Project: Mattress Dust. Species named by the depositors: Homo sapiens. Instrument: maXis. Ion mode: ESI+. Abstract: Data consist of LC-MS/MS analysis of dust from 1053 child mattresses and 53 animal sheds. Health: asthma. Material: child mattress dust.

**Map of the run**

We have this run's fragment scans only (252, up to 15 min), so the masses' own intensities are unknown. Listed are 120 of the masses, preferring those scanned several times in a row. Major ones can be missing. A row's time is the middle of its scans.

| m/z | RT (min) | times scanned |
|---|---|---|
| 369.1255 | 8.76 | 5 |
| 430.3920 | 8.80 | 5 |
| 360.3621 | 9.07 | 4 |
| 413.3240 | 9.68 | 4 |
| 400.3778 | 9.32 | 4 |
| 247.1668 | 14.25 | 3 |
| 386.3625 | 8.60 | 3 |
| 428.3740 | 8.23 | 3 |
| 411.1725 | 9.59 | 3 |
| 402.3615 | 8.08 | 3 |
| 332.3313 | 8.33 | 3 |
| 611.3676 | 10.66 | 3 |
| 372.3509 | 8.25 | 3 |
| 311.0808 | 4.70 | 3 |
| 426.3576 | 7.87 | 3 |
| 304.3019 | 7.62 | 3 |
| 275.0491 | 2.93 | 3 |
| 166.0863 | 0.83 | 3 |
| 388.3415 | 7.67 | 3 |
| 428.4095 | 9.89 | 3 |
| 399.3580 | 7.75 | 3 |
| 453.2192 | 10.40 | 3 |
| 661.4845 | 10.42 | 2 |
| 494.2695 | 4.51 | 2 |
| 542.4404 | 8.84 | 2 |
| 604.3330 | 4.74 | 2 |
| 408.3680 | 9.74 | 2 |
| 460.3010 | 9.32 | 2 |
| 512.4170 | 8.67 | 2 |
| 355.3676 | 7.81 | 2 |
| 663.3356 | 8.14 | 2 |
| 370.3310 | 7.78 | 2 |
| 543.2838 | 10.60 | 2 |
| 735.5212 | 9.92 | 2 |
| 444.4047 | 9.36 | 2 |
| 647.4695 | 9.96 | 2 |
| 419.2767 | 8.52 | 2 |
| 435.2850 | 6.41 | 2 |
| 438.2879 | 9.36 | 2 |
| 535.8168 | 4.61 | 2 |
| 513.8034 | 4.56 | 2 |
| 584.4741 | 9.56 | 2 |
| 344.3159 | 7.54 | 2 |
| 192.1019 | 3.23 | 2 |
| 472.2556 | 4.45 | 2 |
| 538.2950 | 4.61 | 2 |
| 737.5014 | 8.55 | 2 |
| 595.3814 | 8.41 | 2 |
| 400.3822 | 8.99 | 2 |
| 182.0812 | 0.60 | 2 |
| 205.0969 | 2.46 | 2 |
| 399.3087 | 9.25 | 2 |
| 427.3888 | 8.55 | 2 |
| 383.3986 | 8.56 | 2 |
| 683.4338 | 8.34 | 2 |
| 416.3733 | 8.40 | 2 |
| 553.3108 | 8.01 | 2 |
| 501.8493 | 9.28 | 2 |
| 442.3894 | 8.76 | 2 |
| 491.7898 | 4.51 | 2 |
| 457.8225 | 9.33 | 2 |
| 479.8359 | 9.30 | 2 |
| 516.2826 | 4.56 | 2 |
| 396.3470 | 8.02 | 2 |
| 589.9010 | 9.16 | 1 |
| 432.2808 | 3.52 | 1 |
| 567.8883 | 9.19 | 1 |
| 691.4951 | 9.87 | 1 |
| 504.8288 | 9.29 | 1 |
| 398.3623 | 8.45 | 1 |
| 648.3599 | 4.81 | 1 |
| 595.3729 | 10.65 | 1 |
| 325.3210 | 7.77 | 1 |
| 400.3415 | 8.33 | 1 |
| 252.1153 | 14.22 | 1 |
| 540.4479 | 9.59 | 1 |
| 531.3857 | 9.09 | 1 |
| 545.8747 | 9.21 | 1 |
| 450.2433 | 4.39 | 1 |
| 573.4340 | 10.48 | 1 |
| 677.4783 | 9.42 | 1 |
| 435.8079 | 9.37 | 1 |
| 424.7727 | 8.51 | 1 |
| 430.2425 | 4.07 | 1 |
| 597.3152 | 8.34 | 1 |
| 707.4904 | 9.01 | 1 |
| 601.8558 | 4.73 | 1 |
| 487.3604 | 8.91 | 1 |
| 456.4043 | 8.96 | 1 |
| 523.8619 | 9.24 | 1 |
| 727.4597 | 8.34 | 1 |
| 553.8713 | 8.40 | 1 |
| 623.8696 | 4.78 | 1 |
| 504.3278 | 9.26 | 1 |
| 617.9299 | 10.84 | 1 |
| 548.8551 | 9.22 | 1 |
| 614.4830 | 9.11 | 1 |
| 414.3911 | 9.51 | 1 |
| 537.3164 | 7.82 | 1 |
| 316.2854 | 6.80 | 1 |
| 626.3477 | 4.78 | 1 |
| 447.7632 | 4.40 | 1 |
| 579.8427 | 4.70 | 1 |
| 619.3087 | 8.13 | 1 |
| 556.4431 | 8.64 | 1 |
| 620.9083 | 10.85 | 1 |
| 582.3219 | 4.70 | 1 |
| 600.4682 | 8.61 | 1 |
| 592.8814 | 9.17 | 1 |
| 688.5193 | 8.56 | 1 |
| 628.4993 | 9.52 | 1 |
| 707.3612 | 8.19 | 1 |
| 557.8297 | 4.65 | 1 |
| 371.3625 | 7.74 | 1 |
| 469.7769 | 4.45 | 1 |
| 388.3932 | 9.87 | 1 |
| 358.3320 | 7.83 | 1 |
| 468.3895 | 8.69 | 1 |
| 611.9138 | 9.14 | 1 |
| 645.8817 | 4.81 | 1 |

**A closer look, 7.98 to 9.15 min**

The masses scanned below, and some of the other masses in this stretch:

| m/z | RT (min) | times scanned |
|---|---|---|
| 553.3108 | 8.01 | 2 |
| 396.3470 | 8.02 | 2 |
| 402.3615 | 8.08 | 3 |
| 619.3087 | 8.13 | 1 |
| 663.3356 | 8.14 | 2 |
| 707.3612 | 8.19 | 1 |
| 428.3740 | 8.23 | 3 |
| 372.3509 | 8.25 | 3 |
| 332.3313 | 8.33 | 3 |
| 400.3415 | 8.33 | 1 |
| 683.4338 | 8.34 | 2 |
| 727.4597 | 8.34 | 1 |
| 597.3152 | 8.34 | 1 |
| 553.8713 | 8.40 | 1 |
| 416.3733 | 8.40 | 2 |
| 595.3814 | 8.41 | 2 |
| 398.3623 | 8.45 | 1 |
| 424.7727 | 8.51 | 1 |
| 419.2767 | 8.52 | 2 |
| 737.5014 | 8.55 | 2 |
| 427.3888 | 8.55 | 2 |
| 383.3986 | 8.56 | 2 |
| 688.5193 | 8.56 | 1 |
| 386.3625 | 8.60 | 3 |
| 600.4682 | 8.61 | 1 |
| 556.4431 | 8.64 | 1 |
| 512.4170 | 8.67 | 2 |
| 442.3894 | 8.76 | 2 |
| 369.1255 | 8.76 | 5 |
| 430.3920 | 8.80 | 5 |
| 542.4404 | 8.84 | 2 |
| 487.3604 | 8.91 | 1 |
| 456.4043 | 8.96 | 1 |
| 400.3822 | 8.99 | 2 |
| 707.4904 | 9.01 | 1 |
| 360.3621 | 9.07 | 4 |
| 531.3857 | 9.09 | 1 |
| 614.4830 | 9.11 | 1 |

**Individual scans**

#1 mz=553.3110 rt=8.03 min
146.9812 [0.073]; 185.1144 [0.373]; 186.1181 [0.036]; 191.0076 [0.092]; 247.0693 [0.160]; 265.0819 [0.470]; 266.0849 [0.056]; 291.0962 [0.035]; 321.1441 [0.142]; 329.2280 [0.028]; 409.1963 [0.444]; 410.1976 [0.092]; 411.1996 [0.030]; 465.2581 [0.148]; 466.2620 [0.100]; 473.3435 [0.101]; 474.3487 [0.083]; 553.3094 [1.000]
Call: Likely formula C24H51O10P ([M+Na]+, ion C24H51NaO10P+). Likely class: Organic phosphoric acids and derivatives.
Assigned peaks: 146.9812: C2H5NaO4P+; 185.1144: C8H18NaO3+; 191.0076: C4H9NaO5P+; 321.1441: C12H27NaO6P+; 329.2280: C16H34NaO5+; 409.1963: C16H35NaO8P+; 473.3435: C24H50NaO7+ (HPO3 lost); 553.3094: C24H51NaO10P+ precursor
Structure candidates for C24H51O10P [M+Na]+, most likely first: tris[2-(2-butoxyethoxy)ethyl] phosphate, CCCCOCCOCCOP(=O)(OCCOCCOCCCC)OCCOCCOCCCC (0.48); tris[1-(1-butoxyethoxy)ethyl] phosphate, CCCCOC(C)OC(C)OP(=O)(OC(C)OC(C)OCCCC)OC(C)OC(C)OCCCC (0.03); CC(C)COCCOCCOP(=O)(OCCOCCOCC(C)C)OCCOCCOCC(C)C (in silico) (0.03); other (0.46)

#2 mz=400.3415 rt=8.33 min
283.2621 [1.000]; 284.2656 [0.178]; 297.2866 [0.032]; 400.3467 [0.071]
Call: Ion formula probably C23H46NO4+.
Assigned peaks: 283.2621: C18H35O2+

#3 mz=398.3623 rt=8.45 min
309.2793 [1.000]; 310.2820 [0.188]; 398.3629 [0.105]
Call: [M]+ of C24H48NO3; a weak lead is CCCCCCCCC=CCCCCCCCC(=O)OCC[N+](C)(C)CCO or something close to it. Likely class: Fatty Acyls.
Assigned peaks: 309.2793: C20H37O2+ (C4H11NO lost); 398.3629: C24H48NO3+ precursor

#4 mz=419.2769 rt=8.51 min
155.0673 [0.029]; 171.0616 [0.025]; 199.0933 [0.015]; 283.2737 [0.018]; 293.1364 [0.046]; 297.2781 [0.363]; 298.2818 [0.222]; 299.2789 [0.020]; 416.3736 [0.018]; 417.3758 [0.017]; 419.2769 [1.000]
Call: Ion formula probably C23H40NaO5+. This ion alone may not settle the call.
Assigned peaks: 155.0673: C6H12NaO3+; 171.0616: C6H12NaO4+; 199.0933: C8H16NaO4+; 293.1364: C14H22NaO5+; 297.2781: C19H37O2+; 419.2769: C23H40NaO5+ precursor

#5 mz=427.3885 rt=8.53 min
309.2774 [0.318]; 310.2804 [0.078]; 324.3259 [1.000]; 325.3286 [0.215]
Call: [M+H]+ of C25H50N2O3; a weak lead is carboxymethyl-dimethyl-[3-(octadecanoylamino)propyl]azanium, CCCCCCCCCCCCCCCCCC(=O)NCCC[N+](C)(C)CC(=O)[O-] or something close to it.
Assigned peaks: 309.2774: C20H37O2+; 324.3259: C21H42NO+

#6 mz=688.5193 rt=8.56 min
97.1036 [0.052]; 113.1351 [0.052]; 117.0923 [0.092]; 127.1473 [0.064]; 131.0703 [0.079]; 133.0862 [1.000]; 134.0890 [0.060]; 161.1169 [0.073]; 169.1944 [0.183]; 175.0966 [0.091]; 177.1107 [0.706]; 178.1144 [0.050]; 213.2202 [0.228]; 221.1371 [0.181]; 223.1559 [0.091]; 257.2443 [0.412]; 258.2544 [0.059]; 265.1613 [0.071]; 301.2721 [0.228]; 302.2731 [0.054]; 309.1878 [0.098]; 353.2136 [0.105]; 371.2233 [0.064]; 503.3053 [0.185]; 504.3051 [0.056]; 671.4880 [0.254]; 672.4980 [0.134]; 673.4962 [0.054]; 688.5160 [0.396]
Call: Likely formula C34H70O12 ([M+NH4]+, ion C34H74NO12+). Likely class: Organooxygen compounds.
Assigned peaks: 117.0923: C6H13O2+; 127.1473: C9H19+; 131.0703: C6H11O3+; 133.0862: C6H13O3+; 161.1169: C8H17O3+; 169.1944: C12H25+; 175.0966: C8H15O4+; 177.1107: C8H17O4+; 213.2202: C14H29O+; 221.1371: C10H21O5+; 257.2443: C16H33O2+; 301.2721: C18H37O3+; 503.3053: C22H47O12+; 504.3051: C21H46NO12+; 671.4880: C34H71O12+ (NH3 lost); 688.5160: C34H74NO12+ precursor
Structure candidates for C34H70O12 [M+NH4]+, most likely first: CCCCCCCCCCCCOCCOCCOCCOCCOCCOCCOCCOCCOCCOCCOCCO (0.48); other (0.52)

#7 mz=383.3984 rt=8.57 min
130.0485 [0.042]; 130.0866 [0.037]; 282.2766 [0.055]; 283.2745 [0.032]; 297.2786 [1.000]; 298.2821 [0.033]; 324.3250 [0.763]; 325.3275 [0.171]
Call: Composition C24H51N2O+; not identified further. Some main peaks are unassigned, so the spectrum may be mixed.

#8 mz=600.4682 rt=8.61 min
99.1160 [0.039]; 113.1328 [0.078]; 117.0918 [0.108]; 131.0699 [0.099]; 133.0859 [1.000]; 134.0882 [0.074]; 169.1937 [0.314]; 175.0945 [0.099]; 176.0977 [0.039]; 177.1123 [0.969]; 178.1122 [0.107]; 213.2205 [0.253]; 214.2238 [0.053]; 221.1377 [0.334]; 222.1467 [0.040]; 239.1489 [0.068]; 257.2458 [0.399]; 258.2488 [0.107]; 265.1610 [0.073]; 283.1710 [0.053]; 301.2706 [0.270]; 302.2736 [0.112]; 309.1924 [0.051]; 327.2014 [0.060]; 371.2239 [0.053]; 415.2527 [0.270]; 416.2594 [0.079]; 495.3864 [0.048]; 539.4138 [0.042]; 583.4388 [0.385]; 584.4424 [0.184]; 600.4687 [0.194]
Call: [M+NH4]+ of C30H62O10; a weak lead is Polidocanol, CCCCCCCCCCCCOCCOCCOCCOCCOCCOCCOCCOCCOCCO or something close to it. Likely class: Organooxygen compounds.
Assigned peaks: 113.1328: C8H17+; 117.0918: C6H13O2+; 131.0699: C6H11O3+; 133.0859: C6H13O3+; 169.1937: C12H25+; 175.0945: C8H15O4+; 177.1123: C8H17O4+; 213.2205: C14H29O+; 221.1377: C10H21O5+; 239.1489: C10H23O6+; 257.2458: C16H33O2+; 265.1610: C19H21O+; 283.1710: C19H23O2+; 301.2706: C18H37O3+; 309.1924: C14H29O7+; 327.2014: C14H31O8+; 371.2239: C16H35O9+; 415.2527: C18H39O10+; 495.3864: C26H55O8+; 539.4138: C28H59O9+ (C2H7NO lost); 583.4388: C30H63O10+ (NH3 lost); 600.4687: C30H66NO10+ precursor

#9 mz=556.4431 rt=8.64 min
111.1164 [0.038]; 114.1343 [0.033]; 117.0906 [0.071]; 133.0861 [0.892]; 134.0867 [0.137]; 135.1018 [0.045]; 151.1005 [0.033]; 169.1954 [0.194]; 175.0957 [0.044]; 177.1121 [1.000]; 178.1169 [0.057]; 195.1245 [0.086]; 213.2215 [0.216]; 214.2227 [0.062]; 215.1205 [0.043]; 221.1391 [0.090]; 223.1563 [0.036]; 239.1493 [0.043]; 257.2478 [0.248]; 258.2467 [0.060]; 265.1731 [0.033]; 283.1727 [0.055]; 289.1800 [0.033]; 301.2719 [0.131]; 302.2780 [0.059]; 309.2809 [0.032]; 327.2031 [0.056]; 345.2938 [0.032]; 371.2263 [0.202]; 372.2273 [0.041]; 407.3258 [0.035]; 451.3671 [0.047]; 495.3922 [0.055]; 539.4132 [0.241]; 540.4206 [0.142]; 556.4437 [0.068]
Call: [M+NH4]+ of C28H58O9; a weak lead is Octaethylene glycol monododecyl ether, CCCCCCCCCCCCOCCOCCOCCOCCOCCOCCOCCOCCO or something close to it. Likely class: Organooxygen compounds.
Assigned peaks: 117.0906: C6H13O2+; 133.0861: C6H13O3+; 135.1018: C6H15O3+; 169.1954: C12H25+; 175.0957: C8H15O4+; 177.1121: C8H17O4+; 213.2215: C14H29O+; 221.1391: C10H21O5+; 239.1493: C10H23O6+; 257.2478: C16H33O2+; 283.1727: C12H27O7+; 301.2719: C18H37O3+; 327.2031: C14H31O8+; 371.2263: C16H35O9+; 451.3671: C24H51O7+; 495.3922: C26H55O8+ (C2H7NO lost); 539.4132: C28H59O9+ (NH3 lost); 556.4437: C28H62NO9+ precursor

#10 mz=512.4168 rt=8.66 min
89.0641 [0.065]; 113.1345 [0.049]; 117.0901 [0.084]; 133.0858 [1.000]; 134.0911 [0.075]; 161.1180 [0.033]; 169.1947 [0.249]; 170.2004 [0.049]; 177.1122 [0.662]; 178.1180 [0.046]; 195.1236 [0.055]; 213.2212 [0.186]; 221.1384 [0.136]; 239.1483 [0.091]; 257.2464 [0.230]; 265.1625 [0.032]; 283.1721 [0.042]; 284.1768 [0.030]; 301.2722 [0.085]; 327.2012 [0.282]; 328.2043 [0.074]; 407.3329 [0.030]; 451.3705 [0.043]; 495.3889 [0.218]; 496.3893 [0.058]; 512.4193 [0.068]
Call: [M+NH4]+ of C26H54O8; a weak lead is Dodecylheptaglycol, CCCCCCCCCCCCOCCOCCOCCOCCOCCOCCOCCO or something close to it. Likely class: Organooxygen compounds.
Assigned peaks: 117.0901: C6H13O2+; 133.0858: C6H13O3+; 169.1947: C12H25+; 177.1122: C8H17O4+; 195.1236: C8H19O5+; 213.2212: C14H29O+; 221.1384: C10H21O5+; 239.1483: C10H23O6+; 257.2464: C16H33O2+; 283.1721: C12H27O7+; 327.2012: C14H31O8+; 495.3889: C26H55O8+ (NH3 lost); 496.3893: C25H54NO8+ (CH4 lost); 512.4193: C26H58NO8+ precursor

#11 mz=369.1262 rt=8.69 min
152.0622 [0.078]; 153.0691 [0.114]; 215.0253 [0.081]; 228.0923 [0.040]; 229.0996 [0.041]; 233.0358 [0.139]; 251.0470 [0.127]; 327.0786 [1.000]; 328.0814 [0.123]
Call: [M+H]+ of C21H21O4P; a weak lead is diphenyl (4-propan-2-ylphenyl) phosphate, CC(C)c1ccc(OP(=O)(Oc2ccccc2)Oc2ccccc2)cc1 or something close to it. Likely class: Organic phosphoric acids and derivatives.
Assigned peaks: 327.0786: C18H16O4P+ (C3H6 lost)

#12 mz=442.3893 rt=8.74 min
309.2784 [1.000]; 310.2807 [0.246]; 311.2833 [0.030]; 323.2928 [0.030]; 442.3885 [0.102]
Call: Ion formula probably C26H52NO4+. This scan alone may not settle the call.
Assigned peaks: 309.2784: C20H37O2+; 442.3885: C26H52NO4+ precursor

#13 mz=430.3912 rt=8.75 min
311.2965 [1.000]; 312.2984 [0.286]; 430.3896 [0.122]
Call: [M]+ of C25H52NO4; a weak lead is bis(2-hydroxyethyl)-methyl-(2-octadecanoyloxyethyl)azanium, CCCCCCCCCCCCCCCCCC(=O)OCC[N+](C)(CCO)CCO or something close to it.
Assigned peaks: 311.2965: C20H39O2+; 430.3896: C25H52NO4+ precursor

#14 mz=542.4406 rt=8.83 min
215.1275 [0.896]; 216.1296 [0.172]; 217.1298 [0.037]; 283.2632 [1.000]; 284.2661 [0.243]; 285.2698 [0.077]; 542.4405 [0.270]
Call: Ion formula probably C31H60NO6+.
Assigned peaks: 215.1275: C11H19O4+; 283.2632: C18H35O2+; 542.4405: C31H60NO6+ precursor
Structure candidates for C31H60NO6 [M]+, most likely first: CCCCCCCCCCCCCCCC(=O)OCC[N+](C)(C)CCOC(=O)CCCCCCCC(=O)O (in silico) (0.15); other (0.85)

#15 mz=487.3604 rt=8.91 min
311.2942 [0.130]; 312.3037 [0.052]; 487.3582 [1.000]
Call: Likely formula C25H52O7 ([M+Na]+, ion C25H52NaO7+). This ion alone may not settle the call.
Assigned peaks: 311.2942: C20H39O2+; 487.3582: C25H52NaO7+ precursor

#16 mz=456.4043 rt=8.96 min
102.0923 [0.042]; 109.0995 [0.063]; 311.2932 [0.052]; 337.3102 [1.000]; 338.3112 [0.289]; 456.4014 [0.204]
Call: Candidate ion formulas, none certain: C27H54NO4+, score 0.58. Under C27H54NO4+: assigned product ions: 337.3102 C22H41O2+, 311.2932 C20H39O2+, 109.0995 C8H13+, 102.0923 C5H12NO+.

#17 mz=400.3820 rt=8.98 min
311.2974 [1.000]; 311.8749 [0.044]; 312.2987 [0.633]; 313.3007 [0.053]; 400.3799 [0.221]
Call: [M]+ of C24H50NO3; a weak lead is 2-hydroxyethyl-dimethyl-(2-octadecanoyloxyethyl)azanium, CCCCCCCCCCCCCCCCCC(=O)OCC[N+](C)(C)CCO or something close to it.
Assigned peaks: 311.2974: C20H39O2+ (C4H11NO lost); 400.3799: C24H50NO3+ precursor

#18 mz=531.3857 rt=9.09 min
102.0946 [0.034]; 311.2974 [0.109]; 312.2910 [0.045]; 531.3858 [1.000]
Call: Ion formula probably C27H56NaO8+. This ion alone may not settle the call.
Assigned peaks: 311.2974: C20H39O2+; 531.3858: C27H56NaO8+ precursor

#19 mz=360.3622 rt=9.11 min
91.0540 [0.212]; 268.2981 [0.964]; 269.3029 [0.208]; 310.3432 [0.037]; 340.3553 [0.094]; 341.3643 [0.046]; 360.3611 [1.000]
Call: [M]+ of C25H46N: Cetalkonium, CCCCCCCCCCCCCCCC[N+](C)(C)Cc1ccccc1, or an isomer much like it. Likely class: Benzene and substituted derivatives.
Assigned peaks: 91.0540: C7H7+; 268.2981: C18H38N+ (C7H8 lost); 360.3611: C25H46N+ precursor

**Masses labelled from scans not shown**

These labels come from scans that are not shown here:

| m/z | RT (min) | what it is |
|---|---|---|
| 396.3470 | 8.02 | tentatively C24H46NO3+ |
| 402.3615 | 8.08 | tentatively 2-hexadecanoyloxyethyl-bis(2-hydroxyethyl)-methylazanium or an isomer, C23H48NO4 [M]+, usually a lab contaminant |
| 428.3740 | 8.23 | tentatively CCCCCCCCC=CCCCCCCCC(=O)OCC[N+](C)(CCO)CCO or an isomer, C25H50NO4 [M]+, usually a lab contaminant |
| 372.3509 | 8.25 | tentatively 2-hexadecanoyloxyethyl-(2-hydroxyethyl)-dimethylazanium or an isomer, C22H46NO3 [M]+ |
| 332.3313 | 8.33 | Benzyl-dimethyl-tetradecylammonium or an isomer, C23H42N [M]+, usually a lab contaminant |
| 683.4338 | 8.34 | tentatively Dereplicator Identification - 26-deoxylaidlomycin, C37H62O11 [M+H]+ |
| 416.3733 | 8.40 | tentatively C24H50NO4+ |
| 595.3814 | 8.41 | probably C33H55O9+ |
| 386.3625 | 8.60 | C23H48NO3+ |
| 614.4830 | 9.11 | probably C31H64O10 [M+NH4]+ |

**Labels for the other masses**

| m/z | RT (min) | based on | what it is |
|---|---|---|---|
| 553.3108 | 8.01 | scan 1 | probably C24H51O10P [M+Na]+ |
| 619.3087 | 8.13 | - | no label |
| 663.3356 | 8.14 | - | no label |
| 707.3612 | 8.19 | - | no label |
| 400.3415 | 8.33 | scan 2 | tentatively C23H46NO4+ |
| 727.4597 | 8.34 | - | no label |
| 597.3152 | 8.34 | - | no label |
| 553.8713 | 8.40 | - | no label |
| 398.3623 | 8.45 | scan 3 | tentatively CCCCCCCCC=CCCCCCCCC(=O)OCC[N+](C)(C)CCO or an isomer, C24H48NO3 [M]+, usually a lab contaminant |
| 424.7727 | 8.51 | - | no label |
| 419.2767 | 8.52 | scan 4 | tentatively C23H40NaO5+ |
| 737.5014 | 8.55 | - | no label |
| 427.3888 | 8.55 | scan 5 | tentatively carboxymethyl-dimethyl-[3-(octadecanoylamino)propyl]azanium or an isomer, C25H50N2O3 [M+H]+, usually a lab contaminant |
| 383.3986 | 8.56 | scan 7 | probably C24H51N2O+ (the spectrum may be mixed) |
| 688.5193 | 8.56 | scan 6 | probably C34H70O12 [M+NH4]+ |
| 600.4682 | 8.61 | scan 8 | tentatively Polidocanol or an isomer, C30H62O10 [M+NH4]+, usually a lab contaminant |
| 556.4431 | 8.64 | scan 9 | tentatively Octaethylene glycol monododecyl ether or an isomer, C28H58O9 [M+NH4]+, usually a lab contaminant |
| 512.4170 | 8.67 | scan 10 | tentatively Dodecylheptaglycol or an isomer, C26H54O8 [M+NH4]+, usually a lab contaminant |
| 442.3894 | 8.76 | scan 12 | tentatively C26H52NO4+ |
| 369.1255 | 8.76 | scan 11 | tentatively diphenyl (4-propan-2-ylphenyl) phosphate or an isomer, C21H21O4P [M+H]+, usually a lab contaminant |
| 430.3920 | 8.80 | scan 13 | tentatively bis(2-hydroxyethyl)-methyl-(2-octadecanoyloxyethyl)azanium or an isomer, C25H52NO4 [M]+, usually a lab contaminant |
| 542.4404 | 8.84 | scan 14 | tentatively C31H60NO6+ |
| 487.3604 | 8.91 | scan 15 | probably C25H52O7 [M+Na]+ |
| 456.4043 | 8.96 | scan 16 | no label |
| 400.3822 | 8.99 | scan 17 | tentatively 2-hydroxyethyl-dimethyl-(2-octadecanoyloxyethyl)azanium or an isomer, C24H50NO3 [M]+, usually a lab contaminant |
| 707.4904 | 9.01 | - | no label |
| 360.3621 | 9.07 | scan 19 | Cetalkonium or an isomer, C25H46N [M]+, usually a lab contaminant |
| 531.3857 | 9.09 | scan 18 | tentatively C27H56NaO8+ |